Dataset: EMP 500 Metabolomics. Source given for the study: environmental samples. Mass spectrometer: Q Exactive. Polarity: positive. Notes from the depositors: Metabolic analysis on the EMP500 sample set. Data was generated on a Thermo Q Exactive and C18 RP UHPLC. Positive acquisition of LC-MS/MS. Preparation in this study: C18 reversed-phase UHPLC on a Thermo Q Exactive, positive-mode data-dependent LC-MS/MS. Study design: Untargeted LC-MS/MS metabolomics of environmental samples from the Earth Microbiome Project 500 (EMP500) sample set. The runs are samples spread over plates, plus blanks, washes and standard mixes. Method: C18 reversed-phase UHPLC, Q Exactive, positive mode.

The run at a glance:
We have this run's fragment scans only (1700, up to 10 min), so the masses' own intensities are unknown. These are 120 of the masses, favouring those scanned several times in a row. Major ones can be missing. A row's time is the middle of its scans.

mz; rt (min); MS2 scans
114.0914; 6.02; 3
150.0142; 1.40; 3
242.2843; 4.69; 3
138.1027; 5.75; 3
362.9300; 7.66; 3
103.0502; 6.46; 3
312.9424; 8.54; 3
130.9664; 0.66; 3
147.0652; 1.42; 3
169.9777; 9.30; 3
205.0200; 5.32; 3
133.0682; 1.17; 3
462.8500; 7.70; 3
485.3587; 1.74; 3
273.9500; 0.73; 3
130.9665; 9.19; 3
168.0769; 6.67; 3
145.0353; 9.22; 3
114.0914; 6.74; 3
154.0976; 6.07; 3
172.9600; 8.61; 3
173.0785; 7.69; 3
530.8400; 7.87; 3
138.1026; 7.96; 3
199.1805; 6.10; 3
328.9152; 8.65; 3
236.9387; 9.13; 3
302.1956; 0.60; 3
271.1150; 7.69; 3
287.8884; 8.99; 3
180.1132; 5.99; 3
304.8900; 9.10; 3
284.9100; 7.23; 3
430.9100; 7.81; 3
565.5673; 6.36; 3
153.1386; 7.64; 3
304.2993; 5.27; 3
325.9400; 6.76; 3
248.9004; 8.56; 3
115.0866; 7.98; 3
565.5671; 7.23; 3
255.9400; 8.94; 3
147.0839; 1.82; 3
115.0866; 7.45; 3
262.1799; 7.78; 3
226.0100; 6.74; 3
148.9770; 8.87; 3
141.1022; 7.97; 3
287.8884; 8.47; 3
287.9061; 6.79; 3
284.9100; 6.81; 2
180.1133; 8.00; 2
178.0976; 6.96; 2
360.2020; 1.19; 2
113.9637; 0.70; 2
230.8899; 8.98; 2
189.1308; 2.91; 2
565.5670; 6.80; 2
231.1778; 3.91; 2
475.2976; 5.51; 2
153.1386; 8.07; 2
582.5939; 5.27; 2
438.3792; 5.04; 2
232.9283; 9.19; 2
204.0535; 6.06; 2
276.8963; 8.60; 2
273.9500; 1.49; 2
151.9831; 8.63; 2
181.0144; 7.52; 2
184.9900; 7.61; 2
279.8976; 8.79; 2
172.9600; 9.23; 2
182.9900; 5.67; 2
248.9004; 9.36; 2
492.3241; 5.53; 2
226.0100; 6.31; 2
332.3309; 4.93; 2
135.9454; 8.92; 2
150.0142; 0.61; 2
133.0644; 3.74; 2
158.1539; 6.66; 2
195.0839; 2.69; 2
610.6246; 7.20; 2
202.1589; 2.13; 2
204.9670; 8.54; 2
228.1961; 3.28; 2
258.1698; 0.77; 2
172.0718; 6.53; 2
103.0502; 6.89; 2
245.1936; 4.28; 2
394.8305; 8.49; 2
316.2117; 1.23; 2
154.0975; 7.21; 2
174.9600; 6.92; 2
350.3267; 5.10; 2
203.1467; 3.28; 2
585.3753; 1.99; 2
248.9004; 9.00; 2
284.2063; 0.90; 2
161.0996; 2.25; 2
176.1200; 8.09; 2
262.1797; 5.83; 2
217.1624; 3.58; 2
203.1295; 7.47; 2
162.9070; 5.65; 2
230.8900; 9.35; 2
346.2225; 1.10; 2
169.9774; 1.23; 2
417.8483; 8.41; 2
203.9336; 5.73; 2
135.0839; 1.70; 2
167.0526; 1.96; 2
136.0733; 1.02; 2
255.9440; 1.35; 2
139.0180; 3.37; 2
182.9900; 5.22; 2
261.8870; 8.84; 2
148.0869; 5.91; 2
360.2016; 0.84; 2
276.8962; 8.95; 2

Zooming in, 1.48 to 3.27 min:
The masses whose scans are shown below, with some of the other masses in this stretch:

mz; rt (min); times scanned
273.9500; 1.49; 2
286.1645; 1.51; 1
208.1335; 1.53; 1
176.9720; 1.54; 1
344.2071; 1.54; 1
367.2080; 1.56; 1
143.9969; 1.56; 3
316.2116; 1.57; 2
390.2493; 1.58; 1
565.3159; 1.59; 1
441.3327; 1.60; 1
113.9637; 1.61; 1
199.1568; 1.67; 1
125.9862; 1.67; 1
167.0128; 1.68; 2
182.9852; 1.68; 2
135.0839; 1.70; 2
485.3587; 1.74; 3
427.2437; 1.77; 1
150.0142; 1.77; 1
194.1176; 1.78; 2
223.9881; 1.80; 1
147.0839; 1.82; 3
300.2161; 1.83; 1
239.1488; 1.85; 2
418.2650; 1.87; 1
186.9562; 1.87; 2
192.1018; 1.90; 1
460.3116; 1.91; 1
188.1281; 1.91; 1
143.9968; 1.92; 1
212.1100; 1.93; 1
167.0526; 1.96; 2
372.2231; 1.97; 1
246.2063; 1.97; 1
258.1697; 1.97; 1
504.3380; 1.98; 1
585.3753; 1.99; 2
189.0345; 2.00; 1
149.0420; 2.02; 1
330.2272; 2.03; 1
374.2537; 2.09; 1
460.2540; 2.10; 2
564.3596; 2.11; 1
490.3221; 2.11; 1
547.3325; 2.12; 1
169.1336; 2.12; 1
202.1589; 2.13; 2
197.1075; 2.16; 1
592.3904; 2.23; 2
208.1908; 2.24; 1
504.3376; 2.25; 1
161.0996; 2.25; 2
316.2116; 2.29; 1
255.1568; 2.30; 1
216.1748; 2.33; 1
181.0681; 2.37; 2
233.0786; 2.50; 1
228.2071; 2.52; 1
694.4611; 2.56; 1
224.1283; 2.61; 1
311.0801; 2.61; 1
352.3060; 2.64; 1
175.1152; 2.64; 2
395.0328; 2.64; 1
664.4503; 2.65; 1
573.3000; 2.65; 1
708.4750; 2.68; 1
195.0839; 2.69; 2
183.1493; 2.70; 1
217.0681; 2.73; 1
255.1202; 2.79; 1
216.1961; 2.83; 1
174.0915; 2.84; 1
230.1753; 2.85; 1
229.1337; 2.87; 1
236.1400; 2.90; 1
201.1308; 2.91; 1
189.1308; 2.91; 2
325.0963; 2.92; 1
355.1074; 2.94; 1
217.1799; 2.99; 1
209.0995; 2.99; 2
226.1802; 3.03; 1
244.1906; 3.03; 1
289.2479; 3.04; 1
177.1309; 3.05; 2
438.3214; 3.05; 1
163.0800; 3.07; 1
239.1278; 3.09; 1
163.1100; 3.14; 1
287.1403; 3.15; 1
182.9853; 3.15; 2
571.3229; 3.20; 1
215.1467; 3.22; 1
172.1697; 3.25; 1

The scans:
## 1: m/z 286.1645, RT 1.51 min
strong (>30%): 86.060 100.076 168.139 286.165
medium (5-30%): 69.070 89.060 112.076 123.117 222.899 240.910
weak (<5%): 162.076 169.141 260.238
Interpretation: Candidate ion formulas, none certain: C14H24NO5+ 0.65. If C14H24NO5+: assigned product ions: 168.139 C10H18NO+, 162.076 C6H12NO4+, 123.117 C9H15+, 112.076 C6H10NO+, 100.076 C5H10NO+, 89.060 C4H9O2+, 86.060 C4H8NO+, 69.070 C5H9+. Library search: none.

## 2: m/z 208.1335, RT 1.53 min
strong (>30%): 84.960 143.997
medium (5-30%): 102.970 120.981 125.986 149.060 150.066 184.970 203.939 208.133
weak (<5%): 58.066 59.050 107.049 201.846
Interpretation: Tentative composition C12H18NO2+. Much of the strong signal is not assigned to this ion.

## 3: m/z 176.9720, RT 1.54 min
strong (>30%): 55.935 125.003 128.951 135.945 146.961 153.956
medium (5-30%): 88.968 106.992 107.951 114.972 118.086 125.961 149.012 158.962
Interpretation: Reads as inorganic or metal-containing ion. Estimated probability 0.80.

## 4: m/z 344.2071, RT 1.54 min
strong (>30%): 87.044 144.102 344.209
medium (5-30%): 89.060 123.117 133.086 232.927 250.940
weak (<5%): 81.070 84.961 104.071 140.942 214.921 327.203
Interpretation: Tentative composition C17H30NO6+. Estimated probability 0.50.
Peak formulas, by exact mass: 344.209: C17H30NO6+ (precursor); 144.102: C7H14NO2+; 133.086: C6H13O3+; 123.117: C9H15+; 89.060: C4H9O2+; 87.044: C4H7O2+; 81.070: C6H9+
Chance of each structure for C17H29NO6 [M+H]+: CC(=O)OCCN1C(C)(C)CC(OC(=O)CCC(=O)O)CC1(C)C (in silico): 0.13; other: 0.87

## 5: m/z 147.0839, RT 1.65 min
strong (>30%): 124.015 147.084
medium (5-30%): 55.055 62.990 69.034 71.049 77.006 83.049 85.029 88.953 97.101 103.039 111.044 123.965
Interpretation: C7H15OS+; most likely C7H14OS as [M+H]+. No structure assigned. Estimated probability 0.80.
Peak formulas, by exact mass: 147.084: C7H15OS+ (precursor); 97.101: C7H13+ loss of H2OS; 83.049: C5H7O+; 77.006: C2H5OS+ loss of C5H10; 71.049: C4H7O+ loss of C3H8S; 69.034: C4H5O+; 62.990: CH3OS+ loss of C6H12; 55.055: C4H7+ loss of C3H8OS

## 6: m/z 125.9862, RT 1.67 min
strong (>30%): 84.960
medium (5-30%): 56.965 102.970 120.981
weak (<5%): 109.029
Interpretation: Probably not a sample metabolite as such: calcium adduct ion, CaC3H4NO2+. Estimated probability 0.65.

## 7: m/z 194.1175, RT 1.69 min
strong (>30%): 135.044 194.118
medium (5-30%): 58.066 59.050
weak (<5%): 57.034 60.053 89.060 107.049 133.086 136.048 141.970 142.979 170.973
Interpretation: C11H16NO2+; most likely C11H16NO2 as [M]+. No structure assigned. Estimated probability 0.85.
Peak formulas, by exact mass: 194.118: C11H16NO2+ (precursor); 135.044: C8H7O2+ loss of C3H9N; 107.049: C7H7O+ loss of C4H9NO; 59.050: C3H7O+ loss of C8H9NO; 58.066: C3H8N+ loss of C8H8O2
Chance of each structure for C11H16NO2 [M]+: (4-carboxyphenyl)methyl-trimethylazanium, C[N+](C)(C)Cc1ccc(C(=O)O)cc1: 0.57; (3-carboxyphenyl)methyl-trimethylazanium, C[N+](C)(C)Cc1cccc(C(=O)O)c1: 0.06; other: 0.37

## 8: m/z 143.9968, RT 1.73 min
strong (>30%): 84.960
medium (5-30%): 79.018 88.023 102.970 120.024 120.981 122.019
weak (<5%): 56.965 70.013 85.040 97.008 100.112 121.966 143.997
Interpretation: Reads as inorganic or metal-containing ion. This scan alone may not settle the call. Estimated probability 0.78.

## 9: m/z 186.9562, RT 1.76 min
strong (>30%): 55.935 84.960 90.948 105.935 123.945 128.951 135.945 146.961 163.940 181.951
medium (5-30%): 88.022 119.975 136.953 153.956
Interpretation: Reads as inorganic or metal-containing ion. Estimated probability 0.80.

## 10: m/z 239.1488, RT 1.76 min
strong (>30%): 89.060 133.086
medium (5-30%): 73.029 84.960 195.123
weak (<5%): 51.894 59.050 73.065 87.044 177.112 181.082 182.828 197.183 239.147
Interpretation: [M+H]+ of C10H22O6, probably pentaethylene glycol, OCCOCCOCCOCCOCCO. Estimated probability 0.86.
Peak formulas, by exact mass: 239.147: C10H23O6+ (precursor); 195.123: C8H19O5+ loss of C2H4O; 177.112: C8H17O4+ from *CCOCCOCCOCCO; 133.086: C6H13O3+ from *CCOCCOCCO; 89.060: C4H9O2+ from *CCOCCO; 87.044: C4H7O2+; 73.065: C4H9O+ loss of C6H14O5; 73.029: C3H5O2+; 59.050: C3H7O+ loss of C7H16O5
Chance of each structure for C10H22O6 [M+H]+: pentaethylene glycol, OCCOCCOCCOCCOCCO: 0.86; other: 0.14

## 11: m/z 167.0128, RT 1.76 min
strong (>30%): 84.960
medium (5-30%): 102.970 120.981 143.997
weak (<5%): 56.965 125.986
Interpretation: Probably not a sample metabolite as such: calcium adduct ion, CaC5H7N2O2+. Estimated probability 0.89.

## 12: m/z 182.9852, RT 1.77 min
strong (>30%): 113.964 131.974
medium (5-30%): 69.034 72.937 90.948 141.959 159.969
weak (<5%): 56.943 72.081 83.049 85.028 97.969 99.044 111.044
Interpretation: Reads as inorganic or metal-containing ion. Estimated probability 0.80.

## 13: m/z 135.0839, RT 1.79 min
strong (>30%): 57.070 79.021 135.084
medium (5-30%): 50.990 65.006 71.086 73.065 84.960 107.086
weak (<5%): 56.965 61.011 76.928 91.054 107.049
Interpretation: C6H15OS+; most likely C6H14OS as [M+H]+. No structure assigned. Estimated probability 0.84.
Peak formulas, by exact mass: 135.084: C6H15OS+ (precursor); 79.021: C2H7OS+ loss of C4H8; 73.065: C4H9O+ loss of C2H6S; 71.086: C5H11+ loss of CH4OS; 65.006: CH5OS+ loss of C5H10; 57.070: C4H9+ loss of C2H6OS; 50.990: H3OS+ loss of C6H12

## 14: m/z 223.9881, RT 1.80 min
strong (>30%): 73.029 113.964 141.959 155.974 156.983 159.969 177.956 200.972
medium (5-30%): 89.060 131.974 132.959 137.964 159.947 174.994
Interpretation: Reads as inorganic or metal-containing ion. Estimated probability 0.80.

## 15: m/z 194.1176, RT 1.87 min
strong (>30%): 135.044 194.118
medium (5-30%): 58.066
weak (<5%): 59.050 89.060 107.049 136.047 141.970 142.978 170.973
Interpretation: C11H16NO2+; most likely C11H16NO2 as [M]+. No structure assigned. Estimated probability 0.88.
Peak formulas, by exact mass: 194.118: C11H16NO2+ (precursor); 135.044: C8H7O2+ loss of C3H9N; 107.049: C7H7O+ loss of C4H9NO; 58.066: C3H8N+ loss of C8H8O2
Chance of each structure for C11H16NO2 [M]+: (4-carboxyphenyl)methyl-trimethylazanium, C[N+](C)(C)Cc1ccc(C(=O)O)cc1: 0.57; (3-carboxyphenyl)methyl-trimethylazanium, C[N+](C)(C)Cc1cccc(C(=O)O)c1: 0.06; other: 0.37

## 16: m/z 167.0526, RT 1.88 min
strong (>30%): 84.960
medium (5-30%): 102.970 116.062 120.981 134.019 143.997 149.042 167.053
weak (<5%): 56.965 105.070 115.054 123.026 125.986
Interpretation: Composition C9H11OS+; not identified further. This scan alone may not settle the call. Much of the strong signal is not assigned to this ion.

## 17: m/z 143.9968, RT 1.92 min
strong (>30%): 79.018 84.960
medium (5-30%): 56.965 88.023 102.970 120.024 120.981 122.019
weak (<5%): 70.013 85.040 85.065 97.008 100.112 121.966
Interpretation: Reads as inorganic or metal-containing ion. This scan alone may not settle the call. Estimated probability 0.78.

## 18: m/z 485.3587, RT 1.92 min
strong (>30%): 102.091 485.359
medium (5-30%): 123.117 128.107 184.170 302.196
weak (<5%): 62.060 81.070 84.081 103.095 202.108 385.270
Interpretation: [M+H]+ of C26H48N2O6, probably CC1(C)CC(OC(=O)CCC(=O)OC2CC(C)(C)N(CCO)C(C)(C)C2)CC(C)(C)N1CCO. Estimated probability 0.72. Likely class: Piperidines.
Peak formulas, by exact mass: 485.359: C26H49N2O6+ (precursor); 302.196: C15H28NO5+ from *OC(=O)CCC(=O)OC1CC(C)(C)N(CCO)C(C)(C)C1; 184.170: C11H22NO+ from *C1CC(C)(C)N(CCO)C(C)(C)C1; 128.107: C7H14NO+; 123.117: C9H15+; 102.091: C5H12NO+; 84.081: C5H10N+ tetrahydropyridinium (piperidine type)
Chance of each structure for C26H48N2O6 [M+H]+: CC1(C)CC(OC(=O)CCC(=O)OC2CC(C)(C)N(CCO)C(C)(C)C2)CC(C)(C)N1CCO: 0.72; CCON1C(C)(C)CC(OC(=O)CCC(=O)OC2CC(C)(C)N(OCC)C(C)(C)C2)CC1(C)C: 0.04; other: 0.24

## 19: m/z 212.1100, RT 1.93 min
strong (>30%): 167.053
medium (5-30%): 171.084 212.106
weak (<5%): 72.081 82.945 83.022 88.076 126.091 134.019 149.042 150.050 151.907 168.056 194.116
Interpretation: Neutral losses: C2H7N to 167.053. Candidate ion formulas, none certain: C11H18NOS+ 0.67. The first would be C11H17NOS as [M+H]+. If C11H18NOS+: fragments: 171.084 C9H15OS+, 167.053 C9H11OS+. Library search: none.

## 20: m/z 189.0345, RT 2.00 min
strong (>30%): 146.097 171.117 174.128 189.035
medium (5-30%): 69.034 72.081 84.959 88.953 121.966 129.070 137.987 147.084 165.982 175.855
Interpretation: Composition C9H10NaOS+; not identified further. This ion alone may not settle the call.

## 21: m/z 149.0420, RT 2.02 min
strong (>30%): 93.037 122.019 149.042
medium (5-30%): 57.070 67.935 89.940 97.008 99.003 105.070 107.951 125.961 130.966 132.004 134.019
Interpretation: Composition C9H9S+; not identified further. This ion alone may not settle the call.

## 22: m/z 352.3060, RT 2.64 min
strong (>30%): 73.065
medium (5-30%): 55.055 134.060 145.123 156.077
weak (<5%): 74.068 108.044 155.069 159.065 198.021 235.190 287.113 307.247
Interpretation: By mass alone: 145.123 C8H17O2+, 73.065 C4H9O+, 55.055 C4H7+. Formula: undetermined. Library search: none.

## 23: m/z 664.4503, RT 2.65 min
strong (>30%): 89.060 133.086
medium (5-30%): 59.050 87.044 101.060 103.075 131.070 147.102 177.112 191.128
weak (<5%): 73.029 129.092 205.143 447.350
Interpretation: C30H66NO14+; most likely C30H62O14 as [M+NH4]+. No structure assigned. Estimated probability 0.97.
Peak formulas, by exact mass: 191.128: C9H19O4+; 177.112: C8H17O4+; 147.102: C7H15O3+; 133.086: C6H13O3+; 131.070: C6H11O3+; 103.075: C5H11O2+; 101.060: C5H9O2+; 89.060: C4H9O2+; 87.044: C4H7O2+; 59.050: C3H7O+

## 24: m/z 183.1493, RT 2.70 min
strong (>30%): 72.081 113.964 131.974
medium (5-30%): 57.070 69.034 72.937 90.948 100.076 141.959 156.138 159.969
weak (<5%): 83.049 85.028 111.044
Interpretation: C10H19N2O+; most likely C10H18N2O as [M+H]+. No structure assigned. Much of the strong signal is not assigned to this ion.

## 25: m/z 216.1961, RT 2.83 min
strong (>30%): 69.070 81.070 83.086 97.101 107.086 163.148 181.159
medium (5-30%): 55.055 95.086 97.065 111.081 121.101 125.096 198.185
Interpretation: Composition C12H26NO2+; not identified further. Estimated probability 1.00. Likely class: Fatty Acyls.
Peak formulas, by exact mass: 198.185: C12H24NO+ loss of H2O; 181.159: C12H21O+ loss of H2O + NH3; 163.148: C12H19+ loss of 2 H2O + NH3; 121.101: C9H13+; 111.081: C7H11O+; 107.086: C8H11+; 97.101: C7H13+ loss of C5H13NO2; 97.065: C6H9O+; 95.086: C7H11+; 83.086: C6H11+ loss of C6H15NO2; 81.070: C6H9+; 69.070: C5H9+ loss of C7H17NO2; 55.055: C4H7+ loss of C8H19NO2

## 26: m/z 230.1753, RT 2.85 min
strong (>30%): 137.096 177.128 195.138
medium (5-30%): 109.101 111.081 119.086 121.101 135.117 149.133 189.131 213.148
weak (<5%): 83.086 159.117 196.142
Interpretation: C12H24NO3+; most likely C12H20O3 as [M+NH4]+. No structure assigned. Estimated probability 0.97.
Peak formulas, by exact mass: 213.148: C12H21O3+ loss of NH3; 195.138: C12H19O2+ loss of H2O + NH3; 177.128: C12H17O+ loss of 2 H2O + NH3; 159.117: C12H15+; 149.133: C11H17+; 137.096: C9H13O+; 135.117: C10H15+; 121.101: C9H13+; 119.086: C9H11+; 111.081: C7H11O+ loss of C5H13NO2; 109.101: C8H13+ loss of C4H11NO3

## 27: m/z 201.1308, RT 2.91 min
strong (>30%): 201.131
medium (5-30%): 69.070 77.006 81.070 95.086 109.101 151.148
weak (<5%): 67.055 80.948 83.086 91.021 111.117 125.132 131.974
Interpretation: Composition C11H21OS+; not identified further. Estimated probability 0.99.
Peak formulas, by exact mass: 201.131: C11H21OS+ (precursor); 151.148: C11H19+ loss of H2OS; 125.132: C9H17+ loss of C2H4OS; 111.117: C8H15+ loss of C3H6OS; 109.101: C8H13+ loss of C3H8OS; 95.086: C7H11+ loss of C4H10OS; 91.021: C3H7OS+ loss of C8H14; 83.086: C6H11+ loss of C5H10OS; 81.070: C6H9+ loss of C5H12OS; 77.006: C2H5OS+ loss of C9H16; 69.070: C5H9+ loss of C6H12OS; 67.055: C5H7+ loss of C6H14OS

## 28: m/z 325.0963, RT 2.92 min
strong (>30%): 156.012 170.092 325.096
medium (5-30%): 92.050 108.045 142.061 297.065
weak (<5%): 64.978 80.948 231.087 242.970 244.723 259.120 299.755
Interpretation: C13H17N4O4S+; most likely C13H16N4O4S as [M+H]+. No structure assigned. Estimated probability 1.00.
Peak formulas, by exact mass: 325.096: C13H17N4O4S+ (precursor); 297.065: C11H13N4O4S+ loss of C2H4; 231.087: C11H11N4O2+ loss of C2H6O2S; 170.092: C7H12N3O2+ loss of C6H5NO2S; 156.012: C6H6NO2S+ loss of C7H11N3O2; 142.061: C5H8N3O2+ loss of C8H9NO2S; 108.045: C6H6NO+; 92.050: C6H6N+
Chance of each structure for C13H16N4O4S [M+H]+: CCOc1nc(NS(=O)(=O)c2ccc(N)cc2)cc(OC)n1 (in silico): 0.09; CCOc1cc(NS(=O)(=O)c2ccc(N)cc2)nc(OC)n1 (in silico): 0.05; CCOc1cc(OC)nc(NS(=O)(=O)c2ccc(N)cc2)n1 (in silico): 0.03; other: 0.83

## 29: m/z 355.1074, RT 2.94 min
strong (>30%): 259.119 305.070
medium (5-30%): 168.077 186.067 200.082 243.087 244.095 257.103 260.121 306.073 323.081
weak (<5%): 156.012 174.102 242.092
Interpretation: C14H19N4O5S+; most likely C14H18N4O5S as [M+H]+. No structure assigned. Estimated probability 0.97.
Peak formulas, by exact mass: 323.081: C13H15N4O4S+ loss of CH4O; 305.070: C13H13N4O3S+; 259.119: C13H15N4O2+ loss of CH4O3S; 257.103: C13H13N4O2+; 244.095: C12H12N4O2+•; 243.087: C12H11N4O2+; 242.092: C13H12N3O2+; 200.082: C11H10N3O+ loss of C3H9NO4S; 186.067: C10H8N3O+ loss of C4H11NO4S; 168.077: C7H10N3O2+ loss of C7H9NO3S; 156.012: C6H6NO2S+ loss of C8H13N3O3

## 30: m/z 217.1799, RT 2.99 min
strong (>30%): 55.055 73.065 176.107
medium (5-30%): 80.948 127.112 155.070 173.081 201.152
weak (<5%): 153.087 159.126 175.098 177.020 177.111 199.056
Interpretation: Tentative composition C12H25O3+. Estimated probability 0.81.
Peak formulas, by exact mass: 127.112: C8H15O+ loss of C4H10O2; 73.065: C4H9O+ loss of C8H16O2; 55.055: C4H7+ loss of C8H18O3
Chance of each structure for C12H24O3 [M+H]+: 2,4,6-tri(propan-2-yl)-1,3,5-trioxane, CC(C)C1OC(C(C)C)OC(C(C)C)O1: 0.35; 4-hydroxybutyl octanoate, CCCCCCCC(=O)OCCCCO: 0.12; 2,4,6-tripropyl-1,3,5-trioxane, CCCC1OC(CCC)OC(CCC)O1: 0.07; other: 0.46

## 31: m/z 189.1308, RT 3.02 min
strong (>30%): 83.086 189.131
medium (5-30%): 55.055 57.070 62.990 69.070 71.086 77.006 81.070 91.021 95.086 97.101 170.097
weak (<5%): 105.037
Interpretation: C10H21OS+; most likely C10H20OS as [M+H]+. No structure assigned. Estimated probability 0.91.
Peak formulas, by exact mass: 189.131: C10H21OS+ (precursor); 105.037: C4H9OS+ loss of C6H12; 97.101: C7H13+ loss of C3H8OS; 95.086: C7H11+; 91.021: C3H7OS+ loss of C7H14; 83.086: C6H11+ loss of C4H10OS; 81.070: C6H9+; 77.006: C2H5OS+ loss of C8H16; 71.086: C5H11+ loss of C5H10OS; 69.070: C5H9+ loss of C5H12OS; 62.990: CH3OS+ loss of C9H18; 57.070: C4H9+ loss of C6H12OS; 55.055: C4H7+ loss of C6H14OS

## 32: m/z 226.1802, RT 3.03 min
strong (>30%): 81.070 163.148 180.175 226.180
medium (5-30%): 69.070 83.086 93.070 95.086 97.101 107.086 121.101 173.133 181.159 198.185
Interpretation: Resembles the [M+H-H2O]+ spectrum of FA 13:1;O2 (m/z 227.1642); the precursor differs by +HN -O. Ion formula C13H24NO2+. Probably O replaced by NH (such as acid to amide); the site is not known. The link is tentative.
Peak formulas, by exact mass: 226.180: C13H24NO2+ (precursor); 181.159: C12H21O+ loss of CH3NO; 180.175: C12H22N+ loss of CH2O2; 163.148: C12H19+ loss of CH5NO2; 121.101: C9H13+ loss of C4H11NO2; 107.086: C8H11+ loss of C5H13NO2; 97.101: C7H13+ loss of C6H11NO2; 95.086: C7H11+ loss of C6H13NO2; 93.070: C7H9+ loss of C6H15NO2; 83.086: C6H11+ loss of C7H13NO2; 81.070: C6H9+ loss of C7H15NO2; 69.070: C5H9+ loss of C8H15NO2

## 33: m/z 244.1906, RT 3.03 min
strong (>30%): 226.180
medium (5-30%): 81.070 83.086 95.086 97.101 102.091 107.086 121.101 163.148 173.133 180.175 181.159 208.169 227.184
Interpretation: C13H26NO3+; most likely C13H25NO3 as [M+H]+. No structure assigned. Estimated probability 0.99.
Peak formulas, by exact mass: 226.180: C13H24NO2+ loss of H2O; 208.169: C13H22NO+ loss of 2 H2O; 181.159: C12H21O+ loss of CH5NO2; 180.175: C12H22N+ loss of CH2O2 + H2O; 173.133: C13H17+; 163.148: C12H19+; 121.101: C9H13+; 107.086: C8H11+; 102.091: C5H12NO+ loss of C8H14O2; 97.101: C7H13+ loss of C6H13NO3; 95.086: C7H11+ loss of C6H15NO3; 83.086: C6H11+ loss of C7H15NO3; 81.070: C6H9+ loss of C7H17NO3
Chance of each structure for C13H25NO3 [M+H]+: 13-amino-13-oxotridecanoic acid, NC(=O)CCCCCCCCCCCC(=O)O (in silico): 0.21; other: 0.79

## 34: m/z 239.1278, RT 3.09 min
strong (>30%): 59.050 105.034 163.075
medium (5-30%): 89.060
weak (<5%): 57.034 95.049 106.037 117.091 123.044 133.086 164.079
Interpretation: C13H19O4+; most likely C13H18O4 as [M+H]+. No structure assigned. Estimated probability 0.98.
Peak formulas, by exact mass: 163.075: C10H11O2+ loss of C3H8O2; 105.034: C7H5O+ loss of C6H14O3; 89.060: C4H9O2+ loss of C9H10O2; 59.050: C3H7O+ loss of C10H12O3; 57.034: C3H5O+ loss of C10H14O3
Chance of each structure for C13H18O4 [M+H]+: 2-[2-(2-methoxyethoxy)ethoxy]-1-phenylethanone, COCCOCCOCC(=O)c1ccccc1: 0.14; 1-(2-hydroxypropoxy)propan-2-yl benzoate, CC(O)COCC(C)OC(=O)c1ccccc1: 0.09; other: 0.77

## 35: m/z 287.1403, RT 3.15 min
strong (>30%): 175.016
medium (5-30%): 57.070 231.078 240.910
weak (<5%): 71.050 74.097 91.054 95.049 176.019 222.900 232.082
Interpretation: C14H24O4P+; most likely C14H23O4P as [M+H]+. No structure assigned. Estimated probability 0.99.
Peak formulas, by exact mass: 231.078: C10H16O4P+ loss of C4H8; 175.016: C6H8O4P+ loss of C8H16; 57.070: C4H9+

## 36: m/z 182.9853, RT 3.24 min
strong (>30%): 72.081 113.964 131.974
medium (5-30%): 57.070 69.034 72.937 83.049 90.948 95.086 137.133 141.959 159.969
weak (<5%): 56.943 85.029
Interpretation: Probably not a sample metabolite as such: iron adduct ion, FeC5H7N2O2+. Estimated probability 0.82.

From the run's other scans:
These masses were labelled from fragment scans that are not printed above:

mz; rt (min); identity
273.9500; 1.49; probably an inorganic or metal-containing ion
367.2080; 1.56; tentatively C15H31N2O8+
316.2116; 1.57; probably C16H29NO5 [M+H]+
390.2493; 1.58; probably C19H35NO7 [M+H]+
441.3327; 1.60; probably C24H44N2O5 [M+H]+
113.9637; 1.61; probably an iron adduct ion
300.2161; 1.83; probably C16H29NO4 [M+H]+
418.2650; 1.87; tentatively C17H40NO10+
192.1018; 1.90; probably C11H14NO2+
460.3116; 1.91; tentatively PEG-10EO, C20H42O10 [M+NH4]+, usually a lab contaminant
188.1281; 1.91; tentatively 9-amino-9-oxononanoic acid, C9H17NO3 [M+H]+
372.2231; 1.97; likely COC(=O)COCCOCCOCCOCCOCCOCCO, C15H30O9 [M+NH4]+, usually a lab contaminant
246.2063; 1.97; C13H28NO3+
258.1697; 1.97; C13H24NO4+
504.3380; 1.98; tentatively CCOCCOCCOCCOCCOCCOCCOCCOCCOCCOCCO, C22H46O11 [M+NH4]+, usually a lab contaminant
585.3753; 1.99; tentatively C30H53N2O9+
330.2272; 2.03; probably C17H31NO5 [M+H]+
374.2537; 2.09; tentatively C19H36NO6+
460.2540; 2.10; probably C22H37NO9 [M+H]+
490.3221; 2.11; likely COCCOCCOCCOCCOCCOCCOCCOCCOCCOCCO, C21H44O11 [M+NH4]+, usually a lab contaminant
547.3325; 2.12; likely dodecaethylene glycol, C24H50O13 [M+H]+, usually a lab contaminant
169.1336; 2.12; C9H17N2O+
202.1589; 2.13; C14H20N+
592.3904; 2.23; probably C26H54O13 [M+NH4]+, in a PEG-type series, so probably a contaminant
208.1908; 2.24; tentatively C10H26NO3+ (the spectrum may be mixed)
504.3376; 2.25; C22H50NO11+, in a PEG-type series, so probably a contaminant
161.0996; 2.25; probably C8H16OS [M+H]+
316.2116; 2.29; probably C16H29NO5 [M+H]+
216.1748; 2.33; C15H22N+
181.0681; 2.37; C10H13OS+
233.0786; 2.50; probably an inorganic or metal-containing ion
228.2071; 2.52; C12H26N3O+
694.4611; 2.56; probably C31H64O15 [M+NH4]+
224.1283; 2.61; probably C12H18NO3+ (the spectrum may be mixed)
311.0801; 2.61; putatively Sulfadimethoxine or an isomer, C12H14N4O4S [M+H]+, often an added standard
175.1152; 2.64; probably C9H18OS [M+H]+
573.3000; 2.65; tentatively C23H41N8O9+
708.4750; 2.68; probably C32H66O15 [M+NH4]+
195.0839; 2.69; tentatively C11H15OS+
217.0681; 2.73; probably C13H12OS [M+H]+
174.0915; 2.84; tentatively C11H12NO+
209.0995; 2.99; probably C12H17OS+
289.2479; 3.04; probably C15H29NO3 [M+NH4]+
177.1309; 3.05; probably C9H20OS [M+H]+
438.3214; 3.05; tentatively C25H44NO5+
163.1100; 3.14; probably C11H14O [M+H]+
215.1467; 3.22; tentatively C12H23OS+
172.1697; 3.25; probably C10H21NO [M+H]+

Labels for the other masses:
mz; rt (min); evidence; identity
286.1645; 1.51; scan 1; no label
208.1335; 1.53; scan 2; tentatively C12H18NO2+ (the spectrum may be mixed)
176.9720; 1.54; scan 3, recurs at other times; probably an inorganic or metal-containing ion (perhaps background, or a peak's tail)
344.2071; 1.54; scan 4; tentatively C17H30NO6+
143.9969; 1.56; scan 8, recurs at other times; probably an inorganic or metal-containing ion (perhaps background, or a peak's tail)
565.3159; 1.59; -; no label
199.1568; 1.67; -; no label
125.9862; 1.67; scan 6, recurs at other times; probably a calcium adduct ion (perhaps background, or a peak's tail)
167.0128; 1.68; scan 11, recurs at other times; probably a calcium adduct ion (perhaps background, or a peak's tail)
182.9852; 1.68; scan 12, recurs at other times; probably an inorganic or metal-containing ion (perhaps background, or a peak's tail)
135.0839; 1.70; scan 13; probably C6H14OS [M+H]+
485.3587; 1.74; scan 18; likely CC1(C)CC(OC(=O)CCC(=O)OC2CC(C)(C)N(CCO)C(C)(C)C2)CC(C)(C)N1CCO, C26H48N2O6 [M+H]+, usually a lab contaminant
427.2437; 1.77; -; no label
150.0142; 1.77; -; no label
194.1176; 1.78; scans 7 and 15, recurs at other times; probably C11H16NO2 [M]+ (perhaps background, or a peak's tail)
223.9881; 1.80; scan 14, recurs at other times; probably an inorganic or metal-containing ion (perhaps background, or a peak's tail)
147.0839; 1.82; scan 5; probably C7H14OS [M+H]+
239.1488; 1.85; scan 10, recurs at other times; likely pentaethylene glycol, C10H22O6 [M+H]+, usually a lab contaminant (perhaps background, or a peak's tail)
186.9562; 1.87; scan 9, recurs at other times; probably an inorganic or metal-containing ion (perhaps background, or a peak's tail)
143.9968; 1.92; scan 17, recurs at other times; probably an inorganic or metal-containing ion (perhaps background, or a peak's tail)
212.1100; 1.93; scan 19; no label
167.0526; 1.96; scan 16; probably C9H11OS+ (the spectrum may be mixed)
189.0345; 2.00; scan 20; probably C9H10NaOS+
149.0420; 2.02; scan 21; probably C9H9S+
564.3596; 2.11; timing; probably [M+NH4]+ of the molecule that gives 547.3325 (likely dodecaethylene glycol), usually a lab contaminant
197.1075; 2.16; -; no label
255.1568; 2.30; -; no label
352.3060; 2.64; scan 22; no label
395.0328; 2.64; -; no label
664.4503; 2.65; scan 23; probably C30H62O14 [M+NH4]+
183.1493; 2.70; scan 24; probably C10H18N2O [M+H]+ (the spectrum may be mixed)
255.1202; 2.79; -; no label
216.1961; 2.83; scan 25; C12H26NO2+
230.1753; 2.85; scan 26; probably C12H20O3 [M+NH4]+
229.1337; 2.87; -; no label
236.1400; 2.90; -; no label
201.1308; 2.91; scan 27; C11H21OS+
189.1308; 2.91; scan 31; probably C10H20OS [M+H]+
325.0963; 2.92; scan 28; probably C13H16N4O4S [M+H]+
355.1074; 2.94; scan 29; probably C14H18N4O5S [M+H]+
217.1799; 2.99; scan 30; tentatively C12H25O3+
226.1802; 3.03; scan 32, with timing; probably [M+H-H2O]+ of the molecule that gives 244.1906 (C13H25NO3)
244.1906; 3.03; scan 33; probably C13H25NO3 [M+H]+
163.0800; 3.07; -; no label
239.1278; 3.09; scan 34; probably C13H18O4 [M+H]+
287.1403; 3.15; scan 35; probably C14H23O4P [M+H]+
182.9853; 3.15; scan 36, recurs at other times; probably an iron adduct ion (perhaps background, or a peak's tail)
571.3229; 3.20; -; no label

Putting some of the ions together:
- At 2.12 min, 2 masses probably come from one molecule, likely dodecaethylene glycol (C24H50O13), usually a lab contaminant: 547.3325 [M+H]+ and 564.3596 [M+NH4]+.
- At 3.03 min, 2 masses probably come from one molecule, C13H25NO3: 244.1906 [M+H]+ and 226.1802 [M+H-H2O]+.